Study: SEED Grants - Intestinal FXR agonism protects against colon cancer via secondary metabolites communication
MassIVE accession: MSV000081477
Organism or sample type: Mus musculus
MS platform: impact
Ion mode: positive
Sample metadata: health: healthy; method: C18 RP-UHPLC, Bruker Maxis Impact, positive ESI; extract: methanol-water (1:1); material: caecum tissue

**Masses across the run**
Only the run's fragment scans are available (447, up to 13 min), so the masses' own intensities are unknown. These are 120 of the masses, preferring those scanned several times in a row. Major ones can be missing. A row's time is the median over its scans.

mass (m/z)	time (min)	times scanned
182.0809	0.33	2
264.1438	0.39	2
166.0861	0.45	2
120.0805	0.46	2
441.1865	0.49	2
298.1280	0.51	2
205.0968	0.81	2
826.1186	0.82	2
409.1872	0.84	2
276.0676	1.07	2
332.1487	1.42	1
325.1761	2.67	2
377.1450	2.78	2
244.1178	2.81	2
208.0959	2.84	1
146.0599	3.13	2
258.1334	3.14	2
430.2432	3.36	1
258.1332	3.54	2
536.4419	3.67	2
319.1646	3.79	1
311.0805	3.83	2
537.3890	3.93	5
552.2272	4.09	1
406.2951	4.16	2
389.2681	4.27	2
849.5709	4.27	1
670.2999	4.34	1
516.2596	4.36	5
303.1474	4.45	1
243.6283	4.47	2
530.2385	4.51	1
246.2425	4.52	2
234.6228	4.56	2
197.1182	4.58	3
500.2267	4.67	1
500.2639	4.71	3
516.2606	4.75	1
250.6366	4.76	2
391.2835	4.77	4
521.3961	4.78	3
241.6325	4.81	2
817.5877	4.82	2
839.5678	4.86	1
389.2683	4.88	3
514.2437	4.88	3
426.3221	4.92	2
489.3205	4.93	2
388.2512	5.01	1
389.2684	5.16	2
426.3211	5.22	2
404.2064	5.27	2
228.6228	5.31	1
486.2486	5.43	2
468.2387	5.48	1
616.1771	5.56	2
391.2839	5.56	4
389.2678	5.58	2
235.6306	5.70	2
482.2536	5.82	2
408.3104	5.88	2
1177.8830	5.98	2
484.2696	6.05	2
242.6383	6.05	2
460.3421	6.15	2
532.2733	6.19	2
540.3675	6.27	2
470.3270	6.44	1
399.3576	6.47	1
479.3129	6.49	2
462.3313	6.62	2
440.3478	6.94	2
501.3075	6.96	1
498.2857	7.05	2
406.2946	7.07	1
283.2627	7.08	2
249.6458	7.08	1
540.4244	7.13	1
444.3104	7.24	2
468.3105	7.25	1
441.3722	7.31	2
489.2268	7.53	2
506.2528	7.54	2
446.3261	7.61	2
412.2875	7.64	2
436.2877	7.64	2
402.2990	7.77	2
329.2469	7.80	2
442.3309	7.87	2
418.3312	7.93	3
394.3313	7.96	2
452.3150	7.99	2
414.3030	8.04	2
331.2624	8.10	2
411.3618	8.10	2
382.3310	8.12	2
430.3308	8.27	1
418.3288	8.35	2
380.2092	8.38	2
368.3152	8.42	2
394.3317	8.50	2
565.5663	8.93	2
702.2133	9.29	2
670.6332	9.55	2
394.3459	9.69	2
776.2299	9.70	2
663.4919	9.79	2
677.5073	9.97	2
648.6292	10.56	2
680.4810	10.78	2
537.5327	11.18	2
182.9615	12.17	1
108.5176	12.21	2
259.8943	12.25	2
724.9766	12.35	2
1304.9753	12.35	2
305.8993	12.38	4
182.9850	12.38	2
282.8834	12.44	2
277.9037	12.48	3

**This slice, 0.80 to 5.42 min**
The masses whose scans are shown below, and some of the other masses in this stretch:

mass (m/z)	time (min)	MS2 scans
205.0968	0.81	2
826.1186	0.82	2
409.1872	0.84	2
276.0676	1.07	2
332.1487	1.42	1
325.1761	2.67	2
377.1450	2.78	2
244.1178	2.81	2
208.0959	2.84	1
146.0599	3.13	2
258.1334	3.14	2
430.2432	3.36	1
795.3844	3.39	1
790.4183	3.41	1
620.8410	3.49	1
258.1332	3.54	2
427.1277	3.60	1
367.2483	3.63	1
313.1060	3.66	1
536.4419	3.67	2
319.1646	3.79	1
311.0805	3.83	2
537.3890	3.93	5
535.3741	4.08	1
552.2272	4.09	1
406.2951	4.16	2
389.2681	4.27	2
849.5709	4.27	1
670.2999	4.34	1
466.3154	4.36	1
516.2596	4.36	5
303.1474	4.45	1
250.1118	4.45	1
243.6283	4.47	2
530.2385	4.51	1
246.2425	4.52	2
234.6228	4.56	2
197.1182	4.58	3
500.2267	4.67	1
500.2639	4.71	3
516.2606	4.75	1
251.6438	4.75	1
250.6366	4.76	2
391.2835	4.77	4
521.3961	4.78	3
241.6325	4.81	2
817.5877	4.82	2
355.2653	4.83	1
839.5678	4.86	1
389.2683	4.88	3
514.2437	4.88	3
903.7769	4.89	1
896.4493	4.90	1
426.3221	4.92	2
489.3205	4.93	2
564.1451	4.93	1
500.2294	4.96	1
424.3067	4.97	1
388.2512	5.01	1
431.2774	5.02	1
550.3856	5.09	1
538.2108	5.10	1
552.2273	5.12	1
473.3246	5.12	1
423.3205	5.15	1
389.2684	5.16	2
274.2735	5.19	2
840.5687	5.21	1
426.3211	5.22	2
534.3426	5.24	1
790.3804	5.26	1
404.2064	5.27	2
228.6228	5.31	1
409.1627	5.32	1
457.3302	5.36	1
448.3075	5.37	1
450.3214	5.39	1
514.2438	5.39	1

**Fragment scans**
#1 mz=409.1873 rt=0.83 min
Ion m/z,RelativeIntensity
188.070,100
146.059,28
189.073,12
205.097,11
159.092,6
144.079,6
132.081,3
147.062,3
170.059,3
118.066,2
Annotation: Ion formula C22H25N4O4+; adduct and structure open. Likely class: Indoles and derivatives.
Assigned peaks:
146.059 = C9H8NO+
159.092 = C10H11N2+
188.070 = C11H10NO2+
205.097 = C11H13N2O2+

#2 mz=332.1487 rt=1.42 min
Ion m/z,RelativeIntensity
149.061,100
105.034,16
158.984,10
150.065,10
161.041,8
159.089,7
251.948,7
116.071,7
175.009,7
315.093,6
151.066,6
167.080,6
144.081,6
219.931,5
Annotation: Ion formula C18H22NO5+; adduct and structure open. This scan alone may not settle the call.

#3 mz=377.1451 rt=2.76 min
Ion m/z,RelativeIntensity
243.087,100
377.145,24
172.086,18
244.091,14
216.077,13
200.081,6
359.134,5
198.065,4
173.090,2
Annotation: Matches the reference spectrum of Riboflavin. Formula C17H20N4O6, ion [M+H]+, structure Cc1cc2nc3c(=O)[nH]c(=O)nc-3n(CC(O)C(O)C(O)CO)c2cc1C.
Assigned peaks:
172.086 = C10H10N3+
198.065 = C11H8N3O+ (C6H13NO5 lost)
200.081 = C11H10N3O+ (C6H11NO5 lost)
243.087 = C12H11N4O2+ (*n1c2nc(=O)[nH]c(=O)c-2nc2cc(C)c(C)cc21)
359.134 = C17H19N4O5+ (H2O lost)
377.145 = precursor

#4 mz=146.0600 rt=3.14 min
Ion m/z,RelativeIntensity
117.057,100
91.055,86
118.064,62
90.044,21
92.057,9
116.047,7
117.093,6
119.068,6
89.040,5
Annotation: Ion formula C9H8NO+; adduct and structure open.
Assigned peaks:
91.055 = C7H7+ (C2HNO lost)
117.057 = C8H7N+•
118.064 = C8H8N+ (CO lost)

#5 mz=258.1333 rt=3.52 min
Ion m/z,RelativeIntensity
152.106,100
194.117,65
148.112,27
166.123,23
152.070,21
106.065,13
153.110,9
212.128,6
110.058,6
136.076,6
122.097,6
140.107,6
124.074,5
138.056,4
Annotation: Likely formula C12H19NO5 ([M+H]+, ion C12H20NO5+).
Assigned peaks:
106.065 = C7H8N+ (C5H12O5 lost)
122.097 = C8H12N+ (C4H8O5 lost)
136.076 = C8H10NO+ (C4H10O4 lost)
140.107 = C8H14NO+ (C4H6O4 lost)
148.112 = C10H14N+ (C2H6O5 lost)
152.070 = C8H10NO2+ (C4H10O3 lost)
152.106 = C9H14NO+ (C3H6O4 lost)
166.123 = C10H16NO+ (C2H4O4 lost)
194.117 = C11H16NO2+ (CH2O2 + H2O lost)
212.128 = C11H18NO3+ (CH2O2 lost)

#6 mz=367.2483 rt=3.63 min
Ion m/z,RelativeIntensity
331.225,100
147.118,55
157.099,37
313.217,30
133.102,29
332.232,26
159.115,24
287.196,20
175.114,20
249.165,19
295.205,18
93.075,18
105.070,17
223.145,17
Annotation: [M+H]+ of C21H34O5; best candidate, uncertain: CC12CCC(O)CC1CCC1C2C(O)CC2(C)C1CCC2(O)C(=O)CO.

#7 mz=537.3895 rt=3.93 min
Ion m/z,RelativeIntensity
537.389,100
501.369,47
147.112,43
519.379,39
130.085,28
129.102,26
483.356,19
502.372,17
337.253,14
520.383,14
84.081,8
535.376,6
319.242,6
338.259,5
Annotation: Likely formula C30H52N2O6 ([M+H]+, ion C30H53N2O6+). Likely class: Steroids and steroid derivatives.
Assigned peaks:
84.081 = C5H10N+
129.102 = C6H13N2O+
130.085 = C6H12NO2+
147.112 = C6H15N2O2+
483.356 = C30H47N2O3+ (3 H2O lost)
501.369 = C30H49N2O4+ (2 H2O lost)
519.379 = C30H51N2O5+ (H2O lost)
537.389 = precursor

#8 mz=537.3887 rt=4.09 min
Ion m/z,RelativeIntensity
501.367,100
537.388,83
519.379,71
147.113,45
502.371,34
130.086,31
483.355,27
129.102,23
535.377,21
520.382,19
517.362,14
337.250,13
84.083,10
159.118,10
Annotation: Likely formula C30H52N2O6 ([M+H]+, ion C30H53N2O6+).
Assigned peaks:
129.102 = C6H13N2O+
130.086 = C6H12NO2+
147.113 = C6H15N2O2+
483.355 = C30H47N2O3+ (3 H2O lost)
501.367 = C30H49N2O4+ (2 H2O lost)
519.379 = C30H51N2O5+ (H2O lost)
537.388 = precursor

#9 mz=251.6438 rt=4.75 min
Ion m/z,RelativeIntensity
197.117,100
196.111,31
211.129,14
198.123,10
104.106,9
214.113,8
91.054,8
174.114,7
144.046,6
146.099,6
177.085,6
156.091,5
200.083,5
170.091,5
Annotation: Unassigned.

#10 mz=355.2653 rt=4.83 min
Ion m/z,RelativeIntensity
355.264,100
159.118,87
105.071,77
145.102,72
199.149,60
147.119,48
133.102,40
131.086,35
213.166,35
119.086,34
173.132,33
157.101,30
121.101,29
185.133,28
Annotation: Low-mass fragments fit 157.101 C12H13+, 133.102 C10H13+, 121.101 C9H13+.

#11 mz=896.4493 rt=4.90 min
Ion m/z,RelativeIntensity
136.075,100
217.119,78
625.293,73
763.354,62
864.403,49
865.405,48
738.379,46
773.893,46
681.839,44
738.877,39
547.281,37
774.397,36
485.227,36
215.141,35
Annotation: Precursor loses CH5N to 865.405.

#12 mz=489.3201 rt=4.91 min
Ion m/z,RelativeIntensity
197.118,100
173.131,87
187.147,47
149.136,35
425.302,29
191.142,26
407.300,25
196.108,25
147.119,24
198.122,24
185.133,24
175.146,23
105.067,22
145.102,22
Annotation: Ion formula C29H45O6+; adduct and structure open.

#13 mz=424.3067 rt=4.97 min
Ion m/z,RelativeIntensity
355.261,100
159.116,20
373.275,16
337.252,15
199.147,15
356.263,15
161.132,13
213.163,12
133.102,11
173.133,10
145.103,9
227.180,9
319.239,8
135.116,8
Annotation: Best ion formula, uncertain: C24H42NO5+.

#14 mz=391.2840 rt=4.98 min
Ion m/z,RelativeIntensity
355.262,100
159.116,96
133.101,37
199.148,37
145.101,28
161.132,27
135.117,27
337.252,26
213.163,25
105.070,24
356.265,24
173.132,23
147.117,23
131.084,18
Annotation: Likely formula C24H38O4 ([M+H]+, ion C24H39O4+). Likely class: Steroids and steroid derivatives.
Candidates for C24H38O4 [M+H]+, with the chance of each:
CC(CCC(=O)O)C1CCC2C3CC(=O)C4CC(O)CCC4(C)C3CCC12C, p=0.09
3beta,7beta-Dihydroxychol-5-en-24-oic Acid, CC(CCC(=O)O)C1CCC2C3C(O)C=C4CC(O)CCC4(C)C3CCC12C, p=0.05
other, p=0.86
Assigned peaks:
105.070 = C8H9+
131.084 = C10H11+
133.101 = C10H13+
135.117 = C10H15+
145.101 = C11H13+
147.117 = C11H15+
159.116 = C12H15+
161.132 = C12H17+
173.132 = C13H17+
199.148 = C15H19+ (C9H20O4 lost)
213.163 = C16H21+ (C8H18O4 lost)
337.252 = C24H33O+ (3 H2O lost)
355.262 = C24H35O2+ (2 H2O lost)

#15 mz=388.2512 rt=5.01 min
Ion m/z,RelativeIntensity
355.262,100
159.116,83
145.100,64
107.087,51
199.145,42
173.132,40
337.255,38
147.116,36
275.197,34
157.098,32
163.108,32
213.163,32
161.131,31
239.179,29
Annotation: Low-mass fragments fit 173.132 C13H17+, 159.116 C12H15+, 147.116 C11H15+, 145.100 C11H13+.

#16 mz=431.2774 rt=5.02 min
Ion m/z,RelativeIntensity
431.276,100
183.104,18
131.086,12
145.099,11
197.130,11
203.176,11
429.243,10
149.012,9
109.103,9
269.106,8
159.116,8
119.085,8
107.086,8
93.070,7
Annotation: Ion formula C24H40NaO5+; adduct and structure open. This scan alone may not settle the call.

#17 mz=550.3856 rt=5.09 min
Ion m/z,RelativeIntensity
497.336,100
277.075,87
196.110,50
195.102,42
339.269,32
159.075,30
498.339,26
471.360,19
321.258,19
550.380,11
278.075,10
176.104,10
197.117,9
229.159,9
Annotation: Best ion formula, uncertain: C30H52N3O6+. This scan alone may not settle the call.

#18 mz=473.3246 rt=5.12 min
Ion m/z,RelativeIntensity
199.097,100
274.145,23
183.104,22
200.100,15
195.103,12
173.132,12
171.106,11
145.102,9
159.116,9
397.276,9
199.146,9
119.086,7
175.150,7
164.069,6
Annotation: Ion formula C29H45O5+; adduct and structure open. This scan alone may not settle the call.

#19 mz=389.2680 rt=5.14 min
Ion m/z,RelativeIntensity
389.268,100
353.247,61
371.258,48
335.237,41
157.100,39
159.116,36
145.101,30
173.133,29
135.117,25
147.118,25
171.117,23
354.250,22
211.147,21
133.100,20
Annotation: Ion formula C24H37O4+; adduct and structure open. Likely class: Steroids and steroid derivatives.
Candidates, with the chance of each:
3,12-Diketocholanic acid, CC(CCC(=O)O)C1CCC2C3CCC4CC(=O)CCC4(C)C3CC(=O)C12C as [M+H]+, p=0.11
CC(CCC(=O)O)C1CCC2C3C(O)C(O)C4CC(O)CCC4(C)C3CC(O)C12C as [M+H-2H2O]+, p=0.05
3,6-Diketocholanic acid, CC(CCC(=O)O)C1CCC2C3CC(=O)C4CC(=O)CCC4(C)C3CCC12C as [M+H]+, p=0.04
other, p=0.80
Assigned peaks:
135.117 = C10H15+
145.101 = C11H13+
159.116 = C12H15+
173.133 = C13H17+
211.147 = C16H19+ (C8H18O4 lost)
335.237 = C24H31O+ (3 H2O lost)
353.247 = C24H33O2+ (2 H2O lost)
371.258 = C24H35O3+ (H2O lost)
389.268 = precursor

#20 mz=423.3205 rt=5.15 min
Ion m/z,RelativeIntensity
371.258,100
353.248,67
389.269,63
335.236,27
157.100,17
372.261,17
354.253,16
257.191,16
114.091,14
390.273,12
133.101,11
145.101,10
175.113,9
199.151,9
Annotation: Low-mass fragments fit 145.101 C11H13+, 133.101 C10H13+, 114.091 C6H12NO+.

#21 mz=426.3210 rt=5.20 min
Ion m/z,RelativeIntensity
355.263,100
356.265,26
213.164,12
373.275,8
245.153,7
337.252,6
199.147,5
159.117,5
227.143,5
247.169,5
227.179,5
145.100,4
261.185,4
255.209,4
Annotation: cholic acid, CC(CCC(=O)O)C1CCC2C3C(O)CC4CC(O)CCC4(C)C3CC(O)C12C or a close isomer (C24H40O5, [M+NH4]+). Likely class: Steroids and steroid derivatives.
Candidates for C24H40O5 [M+NH4]+, with the chance of each:
cholic acid, CC(CCC(=O)O)C1CCC2C3C(O)CC4CC(O)CCC4(C)C3CC(O)C12C, p=0.45
Muricholic acid, CC(CCC(=O)O)C1CCC2C3C(O)C(O)C4CC(O)CCC4(C)C3CCC12C, p=0.10
CC(CCC(=O)O)C1C(O)CC2C3C(O)CC4CCCCC4(C)C3CC(O)C21C, p=0.07
CC(CCC(=O)O)C1CC(O)C2C3CCC4CC(O)CCC4(C)C3C(O)CC12C, p=0.05
1,3,12-Trihydroxycholan-24-oic acid, CC(CCC(=O)O)C1CCC2C3CCC4CC(O)CC(O)C4(C)C3CC(O)C12C, p=0.04
other, p=0.29
Assigned peaks:
145.100 = C11H13+
159.117 = C12H15+
199.147 = C15H19+
213.164 = C16H21+
227.143 = C16H19O+
227.179 = C17H23+
337.252 = C24H33O+
355.263 = C24H35O2+

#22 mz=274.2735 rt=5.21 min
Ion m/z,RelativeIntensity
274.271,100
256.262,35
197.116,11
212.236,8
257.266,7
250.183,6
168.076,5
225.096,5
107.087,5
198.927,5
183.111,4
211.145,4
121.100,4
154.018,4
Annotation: Precursor loses H2O to 256.262.

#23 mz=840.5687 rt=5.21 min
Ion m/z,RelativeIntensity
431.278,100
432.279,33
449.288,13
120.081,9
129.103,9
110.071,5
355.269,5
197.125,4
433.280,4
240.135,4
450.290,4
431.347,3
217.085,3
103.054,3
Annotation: Best ion formula, uncertain: C48H80NaO10+. What was isolated is the M+1 isotope of that ion.

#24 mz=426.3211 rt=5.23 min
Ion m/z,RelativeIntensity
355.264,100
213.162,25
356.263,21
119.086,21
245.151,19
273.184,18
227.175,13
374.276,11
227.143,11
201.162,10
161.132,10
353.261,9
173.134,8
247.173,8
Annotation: Ion formula C24H44NO5+; adduct and structure open.

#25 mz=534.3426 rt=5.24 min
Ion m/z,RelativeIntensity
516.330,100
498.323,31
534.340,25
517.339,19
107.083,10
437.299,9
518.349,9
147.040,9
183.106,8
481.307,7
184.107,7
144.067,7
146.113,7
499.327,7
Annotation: Best ion formula, uncertain: C30H48NO7+.
Assigned peaks:
516.330 = C30H46NO6+ (H2O lost)
517.339 = C30H47NO6+•

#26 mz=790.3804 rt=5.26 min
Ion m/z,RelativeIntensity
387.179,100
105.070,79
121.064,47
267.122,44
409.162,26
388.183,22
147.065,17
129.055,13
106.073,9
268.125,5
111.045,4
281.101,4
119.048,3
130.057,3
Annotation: Best ion formula, uncertain: C44H56NO12+. Another ion of the same compound would help confirm this.
Assigned peaks:
105.070 = C8H9+
111.045 = C6H7O2+
121.064 = C8H9O+
129.055 = C6H9O3+
147.065 = C6H11O4+
267.122 = C14H19O5+
281.101 = C14H17O6+
387.179 = C22H27O6+
409.162 = C24H25O6+

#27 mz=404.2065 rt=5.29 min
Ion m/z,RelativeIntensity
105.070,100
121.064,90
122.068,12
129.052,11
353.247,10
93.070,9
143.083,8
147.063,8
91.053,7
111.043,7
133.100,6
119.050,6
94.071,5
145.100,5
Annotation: Likely formula C22H26O6 ([M+NH4]+, ion C22H30NO6+).
Candidates for C22H26O6 [M+NH4]+, with the chance of each:
Cc1ccc(C2OC3COC(c4ccc(C)cc4)OC3C(C(O)CO)O2)cc1, p=0.46
Cc1ccc(C2OCC(C(O)C(O)C3COC(c4ccc(C)cc4)O3)O2)cc1, p=0.08
Cc1ccccc1C1OC2COC(c3ccccc3C)OC2C(C(O)CO)O1, p=0.05
Cc1ccc(C2OCC(C3OC(c4ccc(C)cc4)OC3C(O)CO)O2)cc1, p=0.05
other, p=0.36
Assigned peaks:
91.053 = C7H7+
93.070 = C7H9+
105.070 = C8H9+
111.043 = C6H7O2+
121.064 = C8H9O+
133.100 = C10H13+
145.100 = C11H13+

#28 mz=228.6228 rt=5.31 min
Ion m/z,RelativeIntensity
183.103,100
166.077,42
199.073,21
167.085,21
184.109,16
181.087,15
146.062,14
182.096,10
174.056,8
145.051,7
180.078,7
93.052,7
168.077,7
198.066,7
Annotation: Unknown.

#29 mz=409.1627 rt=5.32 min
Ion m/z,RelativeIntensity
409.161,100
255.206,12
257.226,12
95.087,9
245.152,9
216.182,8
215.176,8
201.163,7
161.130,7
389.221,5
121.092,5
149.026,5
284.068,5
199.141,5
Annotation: Elutes with scan 27, and the two masses fit one molecule, C22H26O6, as [M+NH4]+ there and [M+Na]+ here. The ion is then C22H26NaO6+.

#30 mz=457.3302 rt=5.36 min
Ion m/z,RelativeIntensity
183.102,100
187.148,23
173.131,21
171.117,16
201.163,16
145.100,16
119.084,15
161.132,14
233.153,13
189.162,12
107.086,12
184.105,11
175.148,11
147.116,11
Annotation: Ion formula C29H45O4+; adduct and structure open.
Candidates for C29H44O4 [M+H]+, with the chance of each:
30-Norhederagenin, C=C1CCC2(C(=O)O)CCC3(C)C(=CCC4C5(C)CCC(O)C(C)(CO)C5CCC43C)C2C1, p=0.18
other, p=0.82
Assigned peaks:
107.086 = C8H11+
145.100 = C11H13+
147.116 = C11H15+
161.132 = C12H17+
171.117 = C13H15+
173.131 = C13H17+
175.148 = C13H19+
187.148 = C14H19+
201.163 = C15H21+
233.153 = C15H21O2+

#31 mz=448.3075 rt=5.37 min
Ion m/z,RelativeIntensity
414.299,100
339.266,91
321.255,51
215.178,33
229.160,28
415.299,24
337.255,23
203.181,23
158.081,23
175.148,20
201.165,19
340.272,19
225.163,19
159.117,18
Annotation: Ion formula C26H42NO5+; adduct and structure open.

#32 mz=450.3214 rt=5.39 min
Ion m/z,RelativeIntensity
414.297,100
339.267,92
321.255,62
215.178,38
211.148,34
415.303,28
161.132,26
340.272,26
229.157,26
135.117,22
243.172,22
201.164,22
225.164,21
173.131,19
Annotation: Ion formula C26H44NO5+; adduct and structure open. Likely class: Steroids and steroid derivatives.
Assigned peaks:
135.117 = C10H15+
161.132 = C12H17+
173.131 = C13H17+
201.164 = C15H21+
211.148 = C16H19+
225.164 = C17H21+
339.267 = C24H35O+

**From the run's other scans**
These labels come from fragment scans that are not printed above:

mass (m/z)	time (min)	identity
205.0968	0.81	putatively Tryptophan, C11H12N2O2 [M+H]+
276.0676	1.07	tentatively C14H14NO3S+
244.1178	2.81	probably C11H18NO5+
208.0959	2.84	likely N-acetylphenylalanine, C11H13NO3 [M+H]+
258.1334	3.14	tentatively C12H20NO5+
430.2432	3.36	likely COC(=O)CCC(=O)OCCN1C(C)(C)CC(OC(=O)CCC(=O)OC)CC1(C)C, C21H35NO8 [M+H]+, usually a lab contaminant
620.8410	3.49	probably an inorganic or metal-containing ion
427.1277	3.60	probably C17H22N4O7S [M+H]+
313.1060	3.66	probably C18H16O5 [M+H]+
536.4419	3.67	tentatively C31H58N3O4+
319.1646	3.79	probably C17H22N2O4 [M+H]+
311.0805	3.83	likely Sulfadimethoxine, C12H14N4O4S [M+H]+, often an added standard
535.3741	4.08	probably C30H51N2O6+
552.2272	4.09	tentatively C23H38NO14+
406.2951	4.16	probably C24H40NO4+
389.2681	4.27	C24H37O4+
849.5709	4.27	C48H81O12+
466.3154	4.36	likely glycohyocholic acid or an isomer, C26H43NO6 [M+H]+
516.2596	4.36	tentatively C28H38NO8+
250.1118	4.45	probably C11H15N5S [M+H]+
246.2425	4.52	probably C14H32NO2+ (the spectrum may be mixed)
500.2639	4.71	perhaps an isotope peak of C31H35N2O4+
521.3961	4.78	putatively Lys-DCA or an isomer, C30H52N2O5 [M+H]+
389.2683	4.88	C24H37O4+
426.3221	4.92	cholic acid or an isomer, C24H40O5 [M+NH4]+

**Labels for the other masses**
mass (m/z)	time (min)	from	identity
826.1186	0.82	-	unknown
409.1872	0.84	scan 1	C22H25N4O4+
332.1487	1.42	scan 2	probably C18H22NO5+
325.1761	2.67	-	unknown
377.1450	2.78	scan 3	putatively Riboflavin, C17H20N4O6 [M+H]+
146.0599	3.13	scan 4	C9H8NO+
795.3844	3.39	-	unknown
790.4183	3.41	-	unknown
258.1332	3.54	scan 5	probably C12H19NO5 [M+H]+
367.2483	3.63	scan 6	tentatively CC12CCC(O)CC1CCC1C2C(O)CC2(C)C1CCC2(O)C(=O)CO, C21H34O5 [M+H]+
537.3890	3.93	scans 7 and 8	probably C30H52N2O6 [M+H]+
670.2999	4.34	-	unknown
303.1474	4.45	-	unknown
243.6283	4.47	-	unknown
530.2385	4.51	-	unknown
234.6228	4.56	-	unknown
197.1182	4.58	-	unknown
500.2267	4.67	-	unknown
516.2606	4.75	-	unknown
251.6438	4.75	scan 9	unknown
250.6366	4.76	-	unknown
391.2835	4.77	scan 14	probably C24H38O4 [M+H]+
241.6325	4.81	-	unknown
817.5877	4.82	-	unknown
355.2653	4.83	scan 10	unknown
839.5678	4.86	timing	probably [2M+Na]+ of the molecule that gives 426.3221 (cholic acid or an isomer)
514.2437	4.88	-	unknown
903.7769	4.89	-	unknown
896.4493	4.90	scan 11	unknown
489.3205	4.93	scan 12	probably C29H45O6+
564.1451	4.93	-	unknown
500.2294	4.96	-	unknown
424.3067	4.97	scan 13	tentatively C24H42NO5+
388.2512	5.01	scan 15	unknown
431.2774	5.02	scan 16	probably C24H40NaO5+
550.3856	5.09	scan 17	tentatively C30H52N3O6+
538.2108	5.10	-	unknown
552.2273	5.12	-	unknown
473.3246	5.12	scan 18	probably C29H45O5+
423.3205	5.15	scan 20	unknown
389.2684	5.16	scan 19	C24H37O4+
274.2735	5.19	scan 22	unknown
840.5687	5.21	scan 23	perhaps an isotope peak of C48H80NaO10+
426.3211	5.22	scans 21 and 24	cholic acid or an isomer, C24H40O5 [M+NH4]+
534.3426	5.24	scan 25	tentatively C30H48NO7+
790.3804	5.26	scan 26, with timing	probably [2M+NH4]+ of the molecule that gives 404.2064 (C22H26O6)
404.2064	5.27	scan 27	probably C22H26O6 [M+NH4]+
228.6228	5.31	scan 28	unknown
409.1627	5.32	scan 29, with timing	probably [M+Na]+ of the molecule that gives 404.2064 (C22H26O6)
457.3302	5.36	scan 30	C29H45O4+
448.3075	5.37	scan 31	probably C26H42NO5+
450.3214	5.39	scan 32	C26H44NO5+
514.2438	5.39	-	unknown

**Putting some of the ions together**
- At 4.92 min, 2 masses probably come from one molecule, cholic acid or an isomer (C24H40O5): 426.3221 [M+NH4]+ and 839.5678 [2M+Na]+.
- At 5.27 min, 3 masses probably come from one molecule, C22H26O6: 404.2064 [M+NH4]+, 409.1627 [M+Na]+ and 790.3804 [2M+NH4]+.